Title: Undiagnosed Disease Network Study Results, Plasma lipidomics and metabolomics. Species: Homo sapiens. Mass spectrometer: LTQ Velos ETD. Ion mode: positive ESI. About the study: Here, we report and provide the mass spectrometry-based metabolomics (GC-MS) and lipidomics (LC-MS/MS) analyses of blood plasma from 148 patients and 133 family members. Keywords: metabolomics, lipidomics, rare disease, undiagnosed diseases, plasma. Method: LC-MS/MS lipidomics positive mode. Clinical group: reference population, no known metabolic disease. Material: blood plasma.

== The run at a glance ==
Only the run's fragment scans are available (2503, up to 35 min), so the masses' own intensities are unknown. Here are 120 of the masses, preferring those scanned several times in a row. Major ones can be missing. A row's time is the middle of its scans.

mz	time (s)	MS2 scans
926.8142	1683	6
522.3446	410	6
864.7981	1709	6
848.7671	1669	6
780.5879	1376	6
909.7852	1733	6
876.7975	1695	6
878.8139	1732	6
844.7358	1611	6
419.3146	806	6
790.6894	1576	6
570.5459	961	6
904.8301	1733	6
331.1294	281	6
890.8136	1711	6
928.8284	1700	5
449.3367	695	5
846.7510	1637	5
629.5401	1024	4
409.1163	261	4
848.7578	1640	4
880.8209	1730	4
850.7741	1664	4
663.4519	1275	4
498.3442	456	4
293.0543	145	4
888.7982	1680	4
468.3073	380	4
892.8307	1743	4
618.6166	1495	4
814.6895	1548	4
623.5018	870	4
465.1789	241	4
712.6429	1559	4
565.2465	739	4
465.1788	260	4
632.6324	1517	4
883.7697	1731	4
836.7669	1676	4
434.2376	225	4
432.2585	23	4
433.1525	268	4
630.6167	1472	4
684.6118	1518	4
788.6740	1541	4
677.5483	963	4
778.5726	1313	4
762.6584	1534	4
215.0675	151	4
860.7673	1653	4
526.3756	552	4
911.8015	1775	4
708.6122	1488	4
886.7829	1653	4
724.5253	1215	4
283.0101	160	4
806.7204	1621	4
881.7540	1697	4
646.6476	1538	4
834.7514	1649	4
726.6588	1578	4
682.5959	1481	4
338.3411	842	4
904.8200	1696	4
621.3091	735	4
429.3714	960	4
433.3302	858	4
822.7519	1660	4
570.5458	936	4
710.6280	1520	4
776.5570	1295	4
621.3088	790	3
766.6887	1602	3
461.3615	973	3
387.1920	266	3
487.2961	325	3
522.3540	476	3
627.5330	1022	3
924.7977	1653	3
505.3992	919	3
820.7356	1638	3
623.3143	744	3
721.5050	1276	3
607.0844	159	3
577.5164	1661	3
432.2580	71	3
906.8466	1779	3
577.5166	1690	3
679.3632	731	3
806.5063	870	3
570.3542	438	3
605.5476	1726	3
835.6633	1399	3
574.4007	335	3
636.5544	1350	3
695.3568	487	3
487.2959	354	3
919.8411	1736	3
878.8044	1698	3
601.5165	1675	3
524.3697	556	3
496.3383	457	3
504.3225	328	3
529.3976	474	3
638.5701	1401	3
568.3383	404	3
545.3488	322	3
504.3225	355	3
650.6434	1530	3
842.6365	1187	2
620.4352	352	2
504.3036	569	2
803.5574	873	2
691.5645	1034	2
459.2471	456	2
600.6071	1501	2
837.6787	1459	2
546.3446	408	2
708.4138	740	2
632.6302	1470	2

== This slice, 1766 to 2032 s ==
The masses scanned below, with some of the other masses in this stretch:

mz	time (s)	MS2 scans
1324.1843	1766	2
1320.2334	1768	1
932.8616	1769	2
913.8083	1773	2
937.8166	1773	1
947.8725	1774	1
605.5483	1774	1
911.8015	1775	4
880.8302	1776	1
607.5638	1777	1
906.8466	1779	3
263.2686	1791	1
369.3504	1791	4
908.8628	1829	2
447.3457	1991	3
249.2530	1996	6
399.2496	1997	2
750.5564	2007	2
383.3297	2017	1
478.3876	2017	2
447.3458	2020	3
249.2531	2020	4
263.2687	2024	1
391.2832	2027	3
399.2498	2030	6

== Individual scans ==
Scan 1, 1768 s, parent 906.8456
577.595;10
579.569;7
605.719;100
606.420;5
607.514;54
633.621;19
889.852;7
Tentative composition C57H112NO6+. This scan alone may not settle the call.

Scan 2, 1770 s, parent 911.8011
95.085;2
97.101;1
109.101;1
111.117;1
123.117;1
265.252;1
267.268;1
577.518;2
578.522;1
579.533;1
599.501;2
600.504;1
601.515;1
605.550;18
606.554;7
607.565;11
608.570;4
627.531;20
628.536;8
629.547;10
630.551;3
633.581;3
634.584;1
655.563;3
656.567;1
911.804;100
Likely formula C57H108O6 ([M+Na]+, ion C57H108NaO6+). (p = 0.87).
Fragment ions:
95.085 C7H11+
97.101 C7H13+
109.101 C8H13+
265.252 C18H33O+
267.268 C18H35O+
577.518 C37H69O4+
599.501 C37H68NaO4+
605.550 C39H73O4+
607.565 C39H75O4+
627.531 C39H72NaO4+
633.581 C41H77O4+
655.563 C41H76NaO4+
911.804 C57H108NaO6+ precursor

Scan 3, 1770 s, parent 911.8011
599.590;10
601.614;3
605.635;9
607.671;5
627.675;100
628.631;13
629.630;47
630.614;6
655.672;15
Likely formula C57H108O6 ([M+Na]+, ion C57H108NaO6+). This scan alone may not settle the call. (p = 0.81)

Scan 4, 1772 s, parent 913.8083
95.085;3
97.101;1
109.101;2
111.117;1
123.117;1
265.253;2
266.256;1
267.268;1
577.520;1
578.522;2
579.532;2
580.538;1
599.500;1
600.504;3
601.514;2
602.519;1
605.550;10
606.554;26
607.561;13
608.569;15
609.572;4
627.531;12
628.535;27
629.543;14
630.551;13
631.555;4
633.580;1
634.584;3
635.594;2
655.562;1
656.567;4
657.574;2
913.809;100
Tentative composition C57H108NaO6+. What was isolated is the M+2 isotope of that ion.

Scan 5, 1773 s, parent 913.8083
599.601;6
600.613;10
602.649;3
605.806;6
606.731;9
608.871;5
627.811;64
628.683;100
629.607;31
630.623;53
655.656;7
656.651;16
Tentative composition C57H108NaO6+. What was isolated is the M+2 isotope of that ion.

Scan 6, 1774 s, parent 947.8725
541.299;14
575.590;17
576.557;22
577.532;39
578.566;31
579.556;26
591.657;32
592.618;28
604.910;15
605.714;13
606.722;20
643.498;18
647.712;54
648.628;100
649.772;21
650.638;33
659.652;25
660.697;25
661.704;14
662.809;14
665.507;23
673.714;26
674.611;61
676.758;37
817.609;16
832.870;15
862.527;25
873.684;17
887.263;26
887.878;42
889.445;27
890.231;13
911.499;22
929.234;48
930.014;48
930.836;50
Tentative composition C59H115N2O6+. This scan alone may not settle the call.

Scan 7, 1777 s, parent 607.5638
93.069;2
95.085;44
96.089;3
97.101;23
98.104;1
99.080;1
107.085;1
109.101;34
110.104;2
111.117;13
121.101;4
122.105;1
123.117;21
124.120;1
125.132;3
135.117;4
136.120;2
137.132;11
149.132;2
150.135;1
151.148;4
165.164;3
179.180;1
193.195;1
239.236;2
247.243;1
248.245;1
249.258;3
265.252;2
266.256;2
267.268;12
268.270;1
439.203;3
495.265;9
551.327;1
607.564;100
The ion is C39H75O4+. (p = 1.00).
Fragment ions:
93.069 C7H9+
95.085 C7H11+
97.101 C7H13+
109.101 C8H13+
111.117 C8H15+
121.101 C9H13+
123.117 C9H15+
125.132 C9H17+
135.117 C10H15+
137.132 C10H17+
149.132 C11H17+
151.148 C11H19+
165.164 C12H21+
239.236 C16H31O+
249.258 C18H33+
265.252 C18H33O+
267.268 C18H35O+
607.564 C39H75O4+ precursor

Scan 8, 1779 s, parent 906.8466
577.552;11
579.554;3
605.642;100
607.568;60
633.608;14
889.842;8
Elutes with scan 2, and the two masses fit one molecule, C57H108O6, as [M+Na]+ there and [M+NH4]+ here. The ion is then C57H112NO6+.

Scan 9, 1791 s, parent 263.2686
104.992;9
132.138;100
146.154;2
Tentative composition C14H35N2O2+. (p = 0.74).
Fragment ions:
132.138 C7H18NO+

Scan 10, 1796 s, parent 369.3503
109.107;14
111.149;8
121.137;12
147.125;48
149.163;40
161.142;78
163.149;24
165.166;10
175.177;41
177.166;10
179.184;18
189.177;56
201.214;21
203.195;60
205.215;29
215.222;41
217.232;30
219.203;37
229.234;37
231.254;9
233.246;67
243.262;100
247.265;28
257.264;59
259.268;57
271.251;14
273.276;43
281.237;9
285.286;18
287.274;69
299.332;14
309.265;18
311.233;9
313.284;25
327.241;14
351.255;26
Tentative composition C27H45+. This scan alone may not settle the call. Some main peaks are unassigned, so the spectrum may be mixed.

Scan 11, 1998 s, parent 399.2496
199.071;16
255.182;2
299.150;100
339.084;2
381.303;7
Tentative composition C21H31N6O2+. (p = 0.62).
Fragment ions:
299.150 C16H19N4O2+

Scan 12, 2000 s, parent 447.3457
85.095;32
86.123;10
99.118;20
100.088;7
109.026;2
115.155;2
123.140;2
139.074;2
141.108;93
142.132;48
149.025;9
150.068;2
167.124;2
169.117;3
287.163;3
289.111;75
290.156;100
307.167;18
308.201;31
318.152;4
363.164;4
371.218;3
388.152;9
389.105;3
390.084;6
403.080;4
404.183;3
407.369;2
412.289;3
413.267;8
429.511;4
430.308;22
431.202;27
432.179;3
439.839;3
Tentative composition C28H47O4+. Some main peaks are unassigned, so the spectrum may be mixed.

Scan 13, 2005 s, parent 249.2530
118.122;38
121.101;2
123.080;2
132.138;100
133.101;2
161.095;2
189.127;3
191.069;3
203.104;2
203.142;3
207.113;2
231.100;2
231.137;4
Low-mass fragments fit 132.138 C7H18NO+, 118.122 C6H16NO+. No formula scored well. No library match.

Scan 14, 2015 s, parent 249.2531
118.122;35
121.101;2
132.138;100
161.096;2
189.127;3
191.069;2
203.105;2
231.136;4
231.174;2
Low-mass fragments fit 132.138 C7H18NO+, 118.122 C6H16NO+. No formula scored well. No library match.

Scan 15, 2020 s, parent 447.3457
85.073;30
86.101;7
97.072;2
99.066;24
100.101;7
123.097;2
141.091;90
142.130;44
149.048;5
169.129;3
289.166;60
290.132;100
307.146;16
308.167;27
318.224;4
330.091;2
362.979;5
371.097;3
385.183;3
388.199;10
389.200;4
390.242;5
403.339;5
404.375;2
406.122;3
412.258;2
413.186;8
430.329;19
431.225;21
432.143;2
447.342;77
Low-mass fragments fit 141.091 C8H13O2+, 99.066 C3H7N4+. No formula scored well. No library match.

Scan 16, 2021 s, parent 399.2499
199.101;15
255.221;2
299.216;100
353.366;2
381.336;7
The ion is C18H40O7P+. This scan alone may not settle the call.

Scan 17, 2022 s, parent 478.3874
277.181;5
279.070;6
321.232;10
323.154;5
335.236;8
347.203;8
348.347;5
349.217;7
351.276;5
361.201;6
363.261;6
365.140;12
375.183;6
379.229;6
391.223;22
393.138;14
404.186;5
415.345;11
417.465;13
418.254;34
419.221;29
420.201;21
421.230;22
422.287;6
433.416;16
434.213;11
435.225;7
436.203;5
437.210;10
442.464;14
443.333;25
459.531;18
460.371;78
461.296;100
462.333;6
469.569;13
Tentative composition C29H52NO4+.

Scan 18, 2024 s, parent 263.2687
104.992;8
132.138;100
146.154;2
Tentative composition C14H35N2O2+. (p = 0.74).
Fragment ions:
132.138 C7H18NO+

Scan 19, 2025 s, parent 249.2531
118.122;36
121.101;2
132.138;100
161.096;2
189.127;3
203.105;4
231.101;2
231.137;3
Low-mass fragments fit 132.138 C7H18NO+, 118.122 C6H16NO+. No formula scored well. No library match.

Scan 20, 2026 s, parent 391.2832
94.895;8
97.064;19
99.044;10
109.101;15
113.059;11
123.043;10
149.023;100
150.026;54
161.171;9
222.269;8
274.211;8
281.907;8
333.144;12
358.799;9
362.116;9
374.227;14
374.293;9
Likely formula C24H38O4 ([M+H]+, ion C24H39O4+). (p = 0.81).
Fragment ions:
97.064 C6H9O+
99.044 C5H7O2+
109.101 C8H13+
113.059 C6H9O2+
123.043 C7H7O2+
149.023 C8H5O3+

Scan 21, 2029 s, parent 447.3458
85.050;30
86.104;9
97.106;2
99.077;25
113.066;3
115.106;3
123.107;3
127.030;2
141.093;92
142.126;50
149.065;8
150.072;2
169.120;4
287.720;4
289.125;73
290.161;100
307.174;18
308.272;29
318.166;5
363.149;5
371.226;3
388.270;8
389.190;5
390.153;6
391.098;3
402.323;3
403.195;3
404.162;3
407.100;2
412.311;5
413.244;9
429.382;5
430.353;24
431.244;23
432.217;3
Tentative composition C28H47O4+. Some main peaks are unassigned, so the spectrum may be mixed.

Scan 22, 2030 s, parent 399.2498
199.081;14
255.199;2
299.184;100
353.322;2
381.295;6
The ion is C18H40O7P+. This scan alone may not settle the call.

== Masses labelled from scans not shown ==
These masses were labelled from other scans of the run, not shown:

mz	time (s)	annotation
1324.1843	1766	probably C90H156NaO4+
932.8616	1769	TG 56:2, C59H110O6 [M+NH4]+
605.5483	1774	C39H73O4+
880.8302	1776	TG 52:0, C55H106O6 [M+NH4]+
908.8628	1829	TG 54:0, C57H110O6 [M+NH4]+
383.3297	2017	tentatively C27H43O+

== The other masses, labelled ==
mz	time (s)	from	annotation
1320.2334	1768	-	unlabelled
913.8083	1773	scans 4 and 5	perhaps an isotope peak of C57H108NaO6+
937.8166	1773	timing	probably [M+Na]+ of the molecule that gives 932.8616 (TG 56:2)
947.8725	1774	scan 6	tentatively C59H115N2O6+
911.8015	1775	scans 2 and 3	probably C57H108O6 [M+Na]+
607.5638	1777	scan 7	C39H75O4+
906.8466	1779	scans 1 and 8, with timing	probably [M+NH4]+ of the molecule that gives 911.8015 (C57H108O6)
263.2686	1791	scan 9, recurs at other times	tentatively C14H35N2O2+ (perhaps background, or a peak's tail)
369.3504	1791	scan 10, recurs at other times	tentatively C27H45+ (the spectrum may be mixed) (perhaps background, or a peak's tail)
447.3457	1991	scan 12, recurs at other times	tentatively C28H47O4+ (the spectrum may be mixed) (perhaps background, or a peak's tail)
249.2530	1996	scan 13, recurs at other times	unlabelled (perhaps background, or a peak's tail)
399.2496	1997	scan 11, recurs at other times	tentatively C21H31N6O2+ (perhaps background, or a peak's tail)
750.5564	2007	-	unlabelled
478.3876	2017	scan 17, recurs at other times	tentatively C29H52NO4+ (perhaps background, or a peak's tail)
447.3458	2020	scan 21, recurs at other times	tentatively C28H47O4+ (the spectrum may be mixed) (perhaps background, or a peak's tail)
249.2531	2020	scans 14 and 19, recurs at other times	unlabelled (perhaps background, or a peak's tail)
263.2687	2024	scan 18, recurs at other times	tentatively C14H35N2O2+ (perhaps background, or a peak's tail)
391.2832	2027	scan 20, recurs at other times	probably C24H38O4 [M+H]+ (perhaps background, or a peak's tail)
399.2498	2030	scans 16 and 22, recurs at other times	probably C18H40O7P+ (perhaps background, or a peak's tail)

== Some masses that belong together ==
- At 1769 s, 2 masses probably come from one molecule, TG 56:2 (C59H110O6): 932.8616 [M+NH4]+ and 937.8166 [M+Na]+.
- At 1775 s, 2 masses probably come from one molecule, C57H108O6: 911.8015 [M+Na]+ and 906.8466 [M+NH4]+.